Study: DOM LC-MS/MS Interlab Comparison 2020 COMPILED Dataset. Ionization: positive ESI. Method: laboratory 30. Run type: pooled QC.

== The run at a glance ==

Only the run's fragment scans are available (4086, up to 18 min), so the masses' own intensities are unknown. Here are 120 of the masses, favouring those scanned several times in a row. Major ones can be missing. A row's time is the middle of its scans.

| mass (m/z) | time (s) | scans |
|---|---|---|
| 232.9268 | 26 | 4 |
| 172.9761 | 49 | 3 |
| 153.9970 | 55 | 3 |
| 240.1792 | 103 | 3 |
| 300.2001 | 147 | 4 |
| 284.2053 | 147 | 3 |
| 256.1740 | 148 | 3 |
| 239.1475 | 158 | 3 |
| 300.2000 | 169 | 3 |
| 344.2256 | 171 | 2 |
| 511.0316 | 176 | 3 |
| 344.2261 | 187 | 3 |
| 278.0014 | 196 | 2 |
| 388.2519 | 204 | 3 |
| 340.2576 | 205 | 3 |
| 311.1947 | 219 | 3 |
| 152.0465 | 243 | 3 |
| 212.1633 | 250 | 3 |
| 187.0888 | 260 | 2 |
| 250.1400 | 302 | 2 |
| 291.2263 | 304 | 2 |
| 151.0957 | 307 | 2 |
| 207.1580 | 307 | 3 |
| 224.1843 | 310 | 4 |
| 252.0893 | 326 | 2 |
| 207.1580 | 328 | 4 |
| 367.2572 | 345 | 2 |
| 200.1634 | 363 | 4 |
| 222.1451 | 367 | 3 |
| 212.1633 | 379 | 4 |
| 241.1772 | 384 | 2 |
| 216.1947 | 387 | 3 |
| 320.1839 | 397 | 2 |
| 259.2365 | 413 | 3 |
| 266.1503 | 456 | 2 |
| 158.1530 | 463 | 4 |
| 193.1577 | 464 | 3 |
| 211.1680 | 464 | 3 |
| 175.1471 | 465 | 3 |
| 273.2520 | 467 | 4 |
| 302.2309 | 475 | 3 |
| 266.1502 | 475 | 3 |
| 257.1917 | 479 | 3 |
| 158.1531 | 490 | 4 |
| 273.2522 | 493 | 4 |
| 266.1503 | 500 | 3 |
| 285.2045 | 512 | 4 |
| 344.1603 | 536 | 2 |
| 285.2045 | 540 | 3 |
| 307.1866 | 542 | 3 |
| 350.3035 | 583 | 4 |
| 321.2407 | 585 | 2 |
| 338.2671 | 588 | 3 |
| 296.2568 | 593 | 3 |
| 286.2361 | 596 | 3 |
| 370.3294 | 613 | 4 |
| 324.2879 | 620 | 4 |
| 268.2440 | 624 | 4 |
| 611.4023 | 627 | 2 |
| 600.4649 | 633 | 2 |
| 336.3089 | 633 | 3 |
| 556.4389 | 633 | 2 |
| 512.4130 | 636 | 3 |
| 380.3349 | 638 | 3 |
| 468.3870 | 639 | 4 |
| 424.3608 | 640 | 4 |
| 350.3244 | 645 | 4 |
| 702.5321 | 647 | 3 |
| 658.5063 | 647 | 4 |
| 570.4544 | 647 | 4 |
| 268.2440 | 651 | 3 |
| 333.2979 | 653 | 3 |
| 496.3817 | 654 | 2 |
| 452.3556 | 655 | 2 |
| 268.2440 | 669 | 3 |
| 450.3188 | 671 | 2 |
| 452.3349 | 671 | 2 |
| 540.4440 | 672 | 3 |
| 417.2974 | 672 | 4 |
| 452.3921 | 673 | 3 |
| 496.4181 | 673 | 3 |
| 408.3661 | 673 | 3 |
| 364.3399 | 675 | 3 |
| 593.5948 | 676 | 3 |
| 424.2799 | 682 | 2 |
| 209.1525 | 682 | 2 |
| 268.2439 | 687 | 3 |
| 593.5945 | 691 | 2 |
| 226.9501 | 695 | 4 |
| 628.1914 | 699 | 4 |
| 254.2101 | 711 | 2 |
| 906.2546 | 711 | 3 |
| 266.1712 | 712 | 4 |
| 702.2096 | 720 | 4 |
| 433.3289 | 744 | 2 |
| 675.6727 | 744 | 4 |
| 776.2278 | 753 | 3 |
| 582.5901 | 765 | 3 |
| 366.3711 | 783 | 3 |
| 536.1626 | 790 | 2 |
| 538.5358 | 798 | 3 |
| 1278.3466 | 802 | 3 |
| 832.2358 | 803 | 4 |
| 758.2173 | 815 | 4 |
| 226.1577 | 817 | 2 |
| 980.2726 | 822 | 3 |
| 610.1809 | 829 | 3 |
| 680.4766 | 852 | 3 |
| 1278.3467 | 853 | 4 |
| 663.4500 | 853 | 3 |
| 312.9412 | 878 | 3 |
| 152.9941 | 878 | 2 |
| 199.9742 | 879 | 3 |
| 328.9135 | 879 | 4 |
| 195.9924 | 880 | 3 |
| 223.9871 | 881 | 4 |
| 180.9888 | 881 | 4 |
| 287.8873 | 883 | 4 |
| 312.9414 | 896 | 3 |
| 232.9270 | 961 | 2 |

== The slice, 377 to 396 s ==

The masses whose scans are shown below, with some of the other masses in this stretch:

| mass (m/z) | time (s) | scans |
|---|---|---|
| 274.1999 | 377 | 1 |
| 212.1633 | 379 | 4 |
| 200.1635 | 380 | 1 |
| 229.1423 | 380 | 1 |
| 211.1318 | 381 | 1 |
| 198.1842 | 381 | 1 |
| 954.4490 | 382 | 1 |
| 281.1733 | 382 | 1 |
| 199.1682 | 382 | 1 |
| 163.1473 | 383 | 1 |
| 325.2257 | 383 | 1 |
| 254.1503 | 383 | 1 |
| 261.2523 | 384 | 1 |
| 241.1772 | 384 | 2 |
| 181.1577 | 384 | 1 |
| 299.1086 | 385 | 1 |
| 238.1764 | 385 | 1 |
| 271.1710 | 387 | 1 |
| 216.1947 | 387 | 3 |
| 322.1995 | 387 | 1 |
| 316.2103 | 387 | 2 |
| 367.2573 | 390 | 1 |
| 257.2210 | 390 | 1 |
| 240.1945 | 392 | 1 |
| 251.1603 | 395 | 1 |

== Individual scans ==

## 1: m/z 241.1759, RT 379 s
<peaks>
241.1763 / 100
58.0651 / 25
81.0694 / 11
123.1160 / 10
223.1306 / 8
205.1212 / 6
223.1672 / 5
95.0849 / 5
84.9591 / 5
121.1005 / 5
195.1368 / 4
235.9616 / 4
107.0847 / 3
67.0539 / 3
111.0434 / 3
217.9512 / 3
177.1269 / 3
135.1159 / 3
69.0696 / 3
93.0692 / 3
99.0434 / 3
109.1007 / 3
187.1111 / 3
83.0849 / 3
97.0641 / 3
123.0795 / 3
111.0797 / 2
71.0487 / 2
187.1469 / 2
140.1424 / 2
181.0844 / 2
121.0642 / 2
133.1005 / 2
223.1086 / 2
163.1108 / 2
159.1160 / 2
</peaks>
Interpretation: Ion formula probably C12H26NaO3+.

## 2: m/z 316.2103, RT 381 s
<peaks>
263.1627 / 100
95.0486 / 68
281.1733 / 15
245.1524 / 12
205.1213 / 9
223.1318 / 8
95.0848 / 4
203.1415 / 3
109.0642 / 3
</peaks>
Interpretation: Likely formula C16H26O5 ([M+NH4]+, ion C16H30NO5+).
Fragment ions:
- 281.1733 = C16H25O4+ (H2O + NH3 lost)
- 263.1627 = C16H23O3+ (2 H2O + NH3 lost)
- 245.1524 = C16H21O2+
- 223.1318 = C13H19O3+
- 205.1213 = C13H17O2+
- 95.0486 = C6H7O+

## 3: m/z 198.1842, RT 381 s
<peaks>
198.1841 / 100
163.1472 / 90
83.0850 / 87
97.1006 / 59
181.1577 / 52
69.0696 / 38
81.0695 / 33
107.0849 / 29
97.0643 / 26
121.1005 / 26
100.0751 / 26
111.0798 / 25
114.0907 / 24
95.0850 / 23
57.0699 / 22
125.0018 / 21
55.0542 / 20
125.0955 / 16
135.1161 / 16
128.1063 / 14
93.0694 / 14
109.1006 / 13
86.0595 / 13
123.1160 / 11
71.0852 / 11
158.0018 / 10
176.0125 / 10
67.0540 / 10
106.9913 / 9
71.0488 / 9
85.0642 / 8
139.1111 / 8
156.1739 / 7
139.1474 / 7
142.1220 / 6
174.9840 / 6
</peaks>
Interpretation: Composition C12H24NO+; not identified further.
Fragment ions:
- 198.1841 = precursor
- 181.1577 = C12H21O+ (NH3 lost)
- 163.1472 = C12H19+ (H2O + NH3 lost)
- 156.1739 = C10H22N+ (C2H2O lost)
- 142.1220 = C8H16NO+ (C4H8 lost)
- 139.1474 = C10H19+ (C2H5NO lost)
- 139.1111 = C9H15O+ (C3H9N lost)
- 135.1161 = C10H15+
- 128.1063 = C7H14NO+ (C5H10 lost)
- 125.0955 = C8H13O+ (C4H11N lost)
- 123.1160 = C9H15+ (C3H9NO lost)
- 121.1005 = C9H13+
- 114.0907 = C6H12NO+ (C6H12 lost)
- 111.0798 = C7H11O+ (C5H13N lost)
- 109.1006 = C8H13+ (C4H11NO lost)
- 107.0849 = C8H11+
- 100.0751 = C5H10NO+ (C7H14 lost)
- 97.1006 = C7H13+
- 97.0643 = C6H9O+
- 95.0850 = C7H11+
- 93.0694 = C7H9+
- 86.0595 = C4H8NO+
- 85.0642 = C5H9O+
- 83.0850 = C6H11+
- 81.0695 = C6H9+
- 71.0852 = C5H11+
- 71.0488 = C4H7O+
- 69.0696 = C5H9+
- 67.0540 = C5H7+
- 57.0699 = C4H9+
- 55.0542 = C4H7+

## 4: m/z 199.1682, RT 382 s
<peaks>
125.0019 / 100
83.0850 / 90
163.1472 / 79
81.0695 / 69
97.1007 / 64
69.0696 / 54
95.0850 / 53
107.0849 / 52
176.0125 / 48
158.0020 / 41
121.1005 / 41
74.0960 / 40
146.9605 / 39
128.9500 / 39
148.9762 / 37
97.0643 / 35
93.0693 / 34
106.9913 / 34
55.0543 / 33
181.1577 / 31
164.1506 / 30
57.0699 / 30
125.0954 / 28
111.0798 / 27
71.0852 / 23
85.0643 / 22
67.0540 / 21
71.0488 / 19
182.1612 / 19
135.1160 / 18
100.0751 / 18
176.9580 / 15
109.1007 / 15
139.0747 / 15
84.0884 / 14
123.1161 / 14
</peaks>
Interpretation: Composition C12H23O2+; not identified further.
Fragment ions:
- 181.1577 = C12H21O+ (H2O lost)
- 163.1472 = C12H19+ (2 H2O lost)
- 135.1160 = C10H15+
- 125.0954 = C8H13O+ (C4H10O lost)
- 123.1161 = C9H15+ (C3H8O2 lost)
- 121.1005 = C9H13+
- 111.0798 = C7H11O+ (C5H12O lost)
- 109.1007 = C8H13+ (C4H10O2 lost)
- 107.0849 = C8H11+
- 97.1007 = C7H13+
- 97.0643 = C6H9O+
- 95.0850 = C7H11+
- 93.0693 = C7H9+
- 85.0643 = C5H9O+
- 83.0850 = C6H11+
- 81.0695 = C6H9+
- 71.0852 = C5H11+
- 71.0488 = C4H7O+
- 69.0696 = C5H9+
- 67.0540 = C5H7+
- 57.0699 = C4H9+
- 55.0543 = C4H7+

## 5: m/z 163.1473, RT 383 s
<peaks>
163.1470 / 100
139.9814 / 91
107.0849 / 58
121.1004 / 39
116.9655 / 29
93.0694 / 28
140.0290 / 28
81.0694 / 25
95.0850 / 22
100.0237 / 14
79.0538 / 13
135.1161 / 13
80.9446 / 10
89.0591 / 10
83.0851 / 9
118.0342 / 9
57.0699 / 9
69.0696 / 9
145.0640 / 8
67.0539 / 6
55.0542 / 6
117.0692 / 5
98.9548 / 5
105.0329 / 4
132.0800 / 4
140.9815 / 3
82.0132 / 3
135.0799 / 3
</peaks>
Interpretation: Composition C12H19+; not identified further.
Fragment ions:
- 163.1470 = precursor
- 135.1161 = C10H15+ (C2H4 lost)
- 121.1004 = C9H13+ (C3H6 lost)
- 107.0849 = C8H11+ (C4H8 lost)
- 95.0850 = C7H11+ (C5H8 lost)
- 93.0694 = C7H9+ (C5H10 lost)
- 83.0851 = C6H11+ (C6H8 lost)
- 81.0694 = C6H9+ (C6H10 lost)
- 79.0538 = C6H7+ (C6H12 lost)
- 69.0696 = C5H9+ (C7H10 lost)
- 67.0539 = C5H7+ (C7H12 lost)
- 57.0699 = C4H9+
- 55.0542 = C4H7+

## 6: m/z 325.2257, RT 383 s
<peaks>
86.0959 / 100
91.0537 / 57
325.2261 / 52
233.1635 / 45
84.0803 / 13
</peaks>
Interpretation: C21H29N2O, seen as [M]+. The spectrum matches Denatonium, CC[N+](CC)(CC(=O)Nc1c(C)cccc1C)Cc1ccccc1 (MSI level 2). Compound class: Carboxylic acids and derivatives.
Fragment ions:
- 325.2261 = precursor
- 233.1635 = C14H21N2O+ (C7H8 lost)
- 91.0537 = C7H7+ benzyl/tropylium
- 86.0959 = C5H12N+
- 84.0803 = C5H10N+

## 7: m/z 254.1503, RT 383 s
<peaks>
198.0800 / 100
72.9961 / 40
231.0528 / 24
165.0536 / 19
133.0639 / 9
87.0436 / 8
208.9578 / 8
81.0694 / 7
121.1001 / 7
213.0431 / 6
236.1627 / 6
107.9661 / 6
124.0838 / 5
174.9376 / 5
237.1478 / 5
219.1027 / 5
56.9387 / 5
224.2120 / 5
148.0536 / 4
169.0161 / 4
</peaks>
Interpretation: Low-mass fragments fit 121.1001 C9H13+, 87.0436 C4H7O2+, 81.0694 C6H9+.

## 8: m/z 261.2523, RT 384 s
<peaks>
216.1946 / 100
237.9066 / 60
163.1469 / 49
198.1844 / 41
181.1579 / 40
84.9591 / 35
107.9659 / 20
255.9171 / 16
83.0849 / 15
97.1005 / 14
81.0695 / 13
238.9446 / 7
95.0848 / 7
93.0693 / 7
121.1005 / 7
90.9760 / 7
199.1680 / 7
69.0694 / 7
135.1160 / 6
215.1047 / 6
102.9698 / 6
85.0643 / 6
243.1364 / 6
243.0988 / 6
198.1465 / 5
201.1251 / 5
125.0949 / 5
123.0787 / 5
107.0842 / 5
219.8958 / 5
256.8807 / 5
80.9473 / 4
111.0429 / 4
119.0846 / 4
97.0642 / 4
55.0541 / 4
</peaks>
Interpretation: Ion formula probably C14H33N2O2+.

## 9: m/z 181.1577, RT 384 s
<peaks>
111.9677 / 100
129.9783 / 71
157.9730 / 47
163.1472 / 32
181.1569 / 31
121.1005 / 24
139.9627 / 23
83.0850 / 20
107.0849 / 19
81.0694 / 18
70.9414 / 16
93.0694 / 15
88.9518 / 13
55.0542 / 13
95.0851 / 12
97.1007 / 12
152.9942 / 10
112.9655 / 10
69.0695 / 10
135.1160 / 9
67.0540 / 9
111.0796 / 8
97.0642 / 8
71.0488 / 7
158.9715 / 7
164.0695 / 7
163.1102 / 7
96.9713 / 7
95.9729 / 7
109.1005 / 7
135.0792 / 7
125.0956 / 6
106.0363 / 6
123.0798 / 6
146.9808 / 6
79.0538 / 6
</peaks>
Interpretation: Composition C12H21O+; not identified further. Some main peaks are unassigned, so the spectrum may be mixed.

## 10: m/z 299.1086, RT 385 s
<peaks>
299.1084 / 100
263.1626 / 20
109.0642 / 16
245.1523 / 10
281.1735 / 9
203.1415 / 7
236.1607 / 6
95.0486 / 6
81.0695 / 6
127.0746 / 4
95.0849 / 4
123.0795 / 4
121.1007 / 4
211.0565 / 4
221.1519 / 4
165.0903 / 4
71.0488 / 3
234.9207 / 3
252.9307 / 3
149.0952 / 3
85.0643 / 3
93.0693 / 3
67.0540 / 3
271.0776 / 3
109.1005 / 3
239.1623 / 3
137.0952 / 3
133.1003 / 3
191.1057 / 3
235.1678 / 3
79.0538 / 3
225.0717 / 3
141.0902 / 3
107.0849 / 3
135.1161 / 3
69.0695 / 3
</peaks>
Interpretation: Ion formula probably C12H20NaO7+. Another ion of the same compound would help confirm this.
Fragment ions:
- 299.1084 = precursor
- 271.0776 = C10H16NaO7+ (C2H4 lost)
- 225.0717 = C9H14NaO5+ (C3H6O2 lost)
- 211.0565 = C8H12NaO5+ (C4H8O2 lost)
- 165.0903 = C10H13O2+
- 149.0952 = C10H13O+
- 141.0902 = C8H13O2+
- 137.0952 = C9H13O+
- 135.1161 = C10H15+
- 133.1003 = C10H13+
- 127.0746 = C7H11O2+
- 123.0795 = C8H11O+
- 121.1007 = C9H13+
- 109.1005 = C8H13+
- 109.0642 = C7H9O+
- 107.0849 = C8H11+
- 95.0849 = C7H11+
- 95.0486 = C6H7O+
- 93.0693 = C7H9+
- 85.0643 = C5H9O+
- 81.0695 = C6H9+
- 79.0538 = C6H7+
- 71.0488 = C4H7O+
- 69.0695 = C5H9+
- 67.0540 = C5H7+

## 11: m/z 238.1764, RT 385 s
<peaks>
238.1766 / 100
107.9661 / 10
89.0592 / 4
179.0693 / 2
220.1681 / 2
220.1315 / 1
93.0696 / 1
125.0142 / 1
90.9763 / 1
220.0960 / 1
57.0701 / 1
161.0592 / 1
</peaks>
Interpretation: Composition C12H25NNaO2+; not identified further. Another ion of the same compound would help confirm this.

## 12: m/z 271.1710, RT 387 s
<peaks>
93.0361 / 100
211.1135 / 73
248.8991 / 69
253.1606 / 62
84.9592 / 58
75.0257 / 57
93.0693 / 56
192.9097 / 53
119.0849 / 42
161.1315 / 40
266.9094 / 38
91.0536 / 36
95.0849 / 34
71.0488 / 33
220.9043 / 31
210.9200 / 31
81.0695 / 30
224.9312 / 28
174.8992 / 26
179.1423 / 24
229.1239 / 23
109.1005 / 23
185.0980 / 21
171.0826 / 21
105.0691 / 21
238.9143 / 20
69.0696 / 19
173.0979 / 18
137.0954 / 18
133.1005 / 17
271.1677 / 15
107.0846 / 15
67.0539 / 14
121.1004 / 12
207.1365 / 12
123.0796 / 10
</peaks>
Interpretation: Losses from the precursor: H2O to 253.1606, C3H6 to 229.1239. Low-mass fragments fit 137.0954 C9H13O+, 123.0796 C8H11O+, 121.1004 C9H13+, 109.1005 C8H13+, 107.0846 C8H11+, 95.0849 C7H11+, 93.0693 C7H9+, 81.0695 C6H9+, 71.0488 C4H7O+, 69.0696 C5H9+, 67.0539 C5H7+.

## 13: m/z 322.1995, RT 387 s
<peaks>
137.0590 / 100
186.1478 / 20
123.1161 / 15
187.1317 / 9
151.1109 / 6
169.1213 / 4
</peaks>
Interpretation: Likely formula C18H27NO4 ([M+H]+, ion C18H28NO4+). Class: Phenols.
Chance of each structure for C18H27NO4 [M+H]+:
- 0.08 COc1cc(CNC(=O)CCCCC=CC(C)CO)ccc1O
- 0.07 COc1cc(CNC(=O)CCCCCCCC(C)=O)ccc1O (in silico)
- 0.05 COc1cc(CNC(=O)CCCCC2OC2C(C)C)ccc1O
- 0.80 none of these
Fragment ions:
- 187.1317 = C10H19O3+
- 186.1478 = C10H20NO2+
- 169.1213 = C10H17O2+
- 151.1109 = C10H15O+
- 137.0590 = C8H9O2+
- 123.1161 = C9H15+

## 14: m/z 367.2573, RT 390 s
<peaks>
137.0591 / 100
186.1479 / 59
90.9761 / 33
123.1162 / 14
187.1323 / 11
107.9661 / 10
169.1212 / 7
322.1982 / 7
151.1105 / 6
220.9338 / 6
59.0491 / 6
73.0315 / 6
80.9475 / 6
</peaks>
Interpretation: Composition C20H35N2O4+; not identified further.
Fragment ions:
- 187.1323 = C10H19O3+
- 186.1479 = C10H20NO2+
- 169.1212 = C10H17O2+
- 151.1105 = C10H15O+
- 137.0591 = C8H9O2+
- 123.1162 = C9H15+
- 59.0491 = C3H7O+

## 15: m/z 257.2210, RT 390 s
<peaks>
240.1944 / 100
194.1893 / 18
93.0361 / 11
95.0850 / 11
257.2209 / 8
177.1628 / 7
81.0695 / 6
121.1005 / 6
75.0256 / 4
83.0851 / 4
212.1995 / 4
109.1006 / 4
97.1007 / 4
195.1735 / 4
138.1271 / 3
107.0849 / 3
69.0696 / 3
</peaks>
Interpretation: Likely formula C14H28N2O2 ([M+H]+, ion C14H29N2O2+). Class: Fatty Acyls.
Chance of each structure:
- 0.44 tetradecanediamide, NC(=O)CCCCCCCCCCCCC(N)=O as [M+H]+
- 0.07 13-cyanotridecanoic acid, N#CCCCCCCCCCCCCC(=O)O as [M+NH4]+
- 0.49 none of these
Fragment ions:
- 257.2209 = precursor
- 240.1944 = C14H26NO2+ (NH3 lost)
- 194.1893 = C13H24N+ (CH5NO2 lost)
- 177.1628 = C13H21+
- 121.1005 = C9H13+
- 95.0850 = C7H11+
- 83.0851 = C6H11+
- 81.0695 = C6H9+

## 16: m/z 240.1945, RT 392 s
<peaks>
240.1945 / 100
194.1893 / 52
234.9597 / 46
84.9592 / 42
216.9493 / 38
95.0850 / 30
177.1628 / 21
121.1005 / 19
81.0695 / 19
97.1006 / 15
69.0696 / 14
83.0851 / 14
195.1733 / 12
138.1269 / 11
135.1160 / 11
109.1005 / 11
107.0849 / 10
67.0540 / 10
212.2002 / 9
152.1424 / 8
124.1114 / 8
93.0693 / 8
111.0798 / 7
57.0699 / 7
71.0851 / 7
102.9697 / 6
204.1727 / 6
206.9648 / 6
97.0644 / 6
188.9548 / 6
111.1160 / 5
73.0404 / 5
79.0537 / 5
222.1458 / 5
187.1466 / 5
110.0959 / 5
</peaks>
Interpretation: Comes out with scan 15, and the two masses fit one molecule, C14H28N2O2, as [M+H]+ there and [M+H-NH3]+ here. The ion is then C14H26NO2+.
Fragment ions:
- 240.1945 = precursor
- 212.2002 = C13H26NO+ (CO lost)
- 204.1727 = C14H22N+ (2 H2O lost)
- 195.1733 = C13H23O+ (CH3NO lost)
- 194.1893 = C13H24N+ (CH2O2 lost)
- 187.1466 = C14H19+ (2 H2O + NH3 lost)
- 177.1628 = C13H21+ (CH5NO2 lost)
- 152.1424 = C10H18N+ (C4H8O2 lost)
- 138.1269 = C9H16N+
- 135.1160 = C10H15+
- 124.1114 = C8H14N+
- 121.1005 = C9H13+
- 111.1160 = C8H15+
- 111.0798 = C7H11O+
- 110.0959 = C7H12N+
- 109.1005 = C8H13+
- 107.0849 = C8H11+
- 97.1006 = C7H13+
- 97.0644 = C6H9O+
- 95.0850 = C7H11+
- 93.0693 = C7H9+
- 83.0851 = C6H11+
- 81.0695 = C6H9+
- 79.0537 = C6H7+
- 71.0851 = C5H11+
- 69.0696 = C5H9+
- 67.0540 = C5H7+
- 57.0699 = C4H9+

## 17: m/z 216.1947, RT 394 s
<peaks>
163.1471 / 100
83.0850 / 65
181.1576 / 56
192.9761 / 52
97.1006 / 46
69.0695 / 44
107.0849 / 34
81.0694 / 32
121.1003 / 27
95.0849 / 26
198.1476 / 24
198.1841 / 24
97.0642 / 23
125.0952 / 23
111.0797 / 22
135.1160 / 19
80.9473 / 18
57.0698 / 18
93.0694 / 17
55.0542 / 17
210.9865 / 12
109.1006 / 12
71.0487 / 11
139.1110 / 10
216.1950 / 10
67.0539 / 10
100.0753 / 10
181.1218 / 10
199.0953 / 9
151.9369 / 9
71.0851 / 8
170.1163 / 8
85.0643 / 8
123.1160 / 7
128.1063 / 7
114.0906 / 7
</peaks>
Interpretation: Composition C12H26NO2+; not identified further.
Fragment ions:
- 216.1950 = precursor
- 198.1841 = C12H24NO+ (H2O lost)
- 181.1576 = C12H21O+ (H2O + NH3 lost)
- 163.1471 = C12H19+ (2 H2O + NH3 lost)
- 139.1110 = C9H15O+
- 135.1160 = C10H15+
- 128.1063 = C7H14NO+ (C5H12O lost)
- 123.1160 = C9H15+
- 121.1003 = C9H13+
- 114.0906 = C6H12NO+
- 111.0797 = C7H11O+
- 109.1006 = C8H13+
- 107.0849 = C8H11+
- 100.0753 = C5H10NO+
- 97.1006 = C7H13+
- 97.0642 = C6H9O+
- 95.0849 = C7H11+
- 93.0694 = C7H9+
- 85.0643 = C5H9O+
- 83.0850 = C6H11+
- 81.0694 = C6H9+
- 71.0851 = C5H11+
- 71.0487 = C4H7O+
- 69.0695 = C5H9+
- 67.0539 = C5H7+
- 57.0698 = C4H9+
- 55.0542 = C4H7+

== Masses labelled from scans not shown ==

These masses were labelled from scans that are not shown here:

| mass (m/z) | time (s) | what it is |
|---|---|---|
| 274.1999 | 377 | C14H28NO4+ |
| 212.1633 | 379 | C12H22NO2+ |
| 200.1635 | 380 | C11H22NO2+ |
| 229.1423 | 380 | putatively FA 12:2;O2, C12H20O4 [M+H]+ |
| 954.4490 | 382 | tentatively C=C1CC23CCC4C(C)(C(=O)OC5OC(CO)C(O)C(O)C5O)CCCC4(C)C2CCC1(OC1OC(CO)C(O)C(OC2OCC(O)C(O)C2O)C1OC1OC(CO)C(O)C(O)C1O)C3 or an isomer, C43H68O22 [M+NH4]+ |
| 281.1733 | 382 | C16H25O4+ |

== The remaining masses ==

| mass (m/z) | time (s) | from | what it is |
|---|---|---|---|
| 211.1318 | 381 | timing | probably [M+H-H2O]+ of the molecule that gives 229.1423 (putatively FA 12:2;O2) |
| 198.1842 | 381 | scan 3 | C12H24NO+ |
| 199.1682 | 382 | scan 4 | C12H23O2+ |
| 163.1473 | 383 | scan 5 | C12H19+ |
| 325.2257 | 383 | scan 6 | putatively Denatonium, C21H29N2O [M]+, usually a lab contaminant |
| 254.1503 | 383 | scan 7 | unassigned |
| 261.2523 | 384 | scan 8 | tentatively C14H33N2O2+ |
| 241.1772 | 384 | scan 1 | tentatively C12H26NaO3+ |
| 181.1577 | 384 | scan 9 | probably C12H21O+ (the spectrum may be mixed) |
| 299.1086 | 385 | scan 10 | tentatively C12H20NaO7+ |
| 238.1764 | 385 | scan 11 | probably C12H25NNaO2+ |
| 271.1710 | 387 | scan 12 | unassigned |
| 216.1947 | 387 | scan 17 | C12H26NO2+ |
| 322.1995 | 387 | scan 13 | probably C18H27NO4 [M+H]+ |
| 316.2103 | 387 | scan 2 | probably C16H26O5 [M+NH4]+ |
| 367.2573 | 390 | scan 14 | C20H35N2O4+ |
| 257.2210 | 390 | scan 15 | probably C14H28N2O2 [M+H]+ |
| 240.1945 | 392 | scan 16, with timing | probably [M+H-NH3]+ of the molecule that gives 257.2210 (C14H28N2O2) |
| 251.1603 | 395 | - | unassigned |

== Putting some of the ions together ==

- At 380 s, 2 masses probably come from one molecule, putatively FA 12:2;O2 (C12H20O4): 229.1423 [M+H]+ and 211.1318 [M+H-H2O]+.
- At 390 s, 2 masses probably come from one molecule, C14H28N2O2: 257.2210 [M+H]+ and 240.1945 [M+H-NH3]+.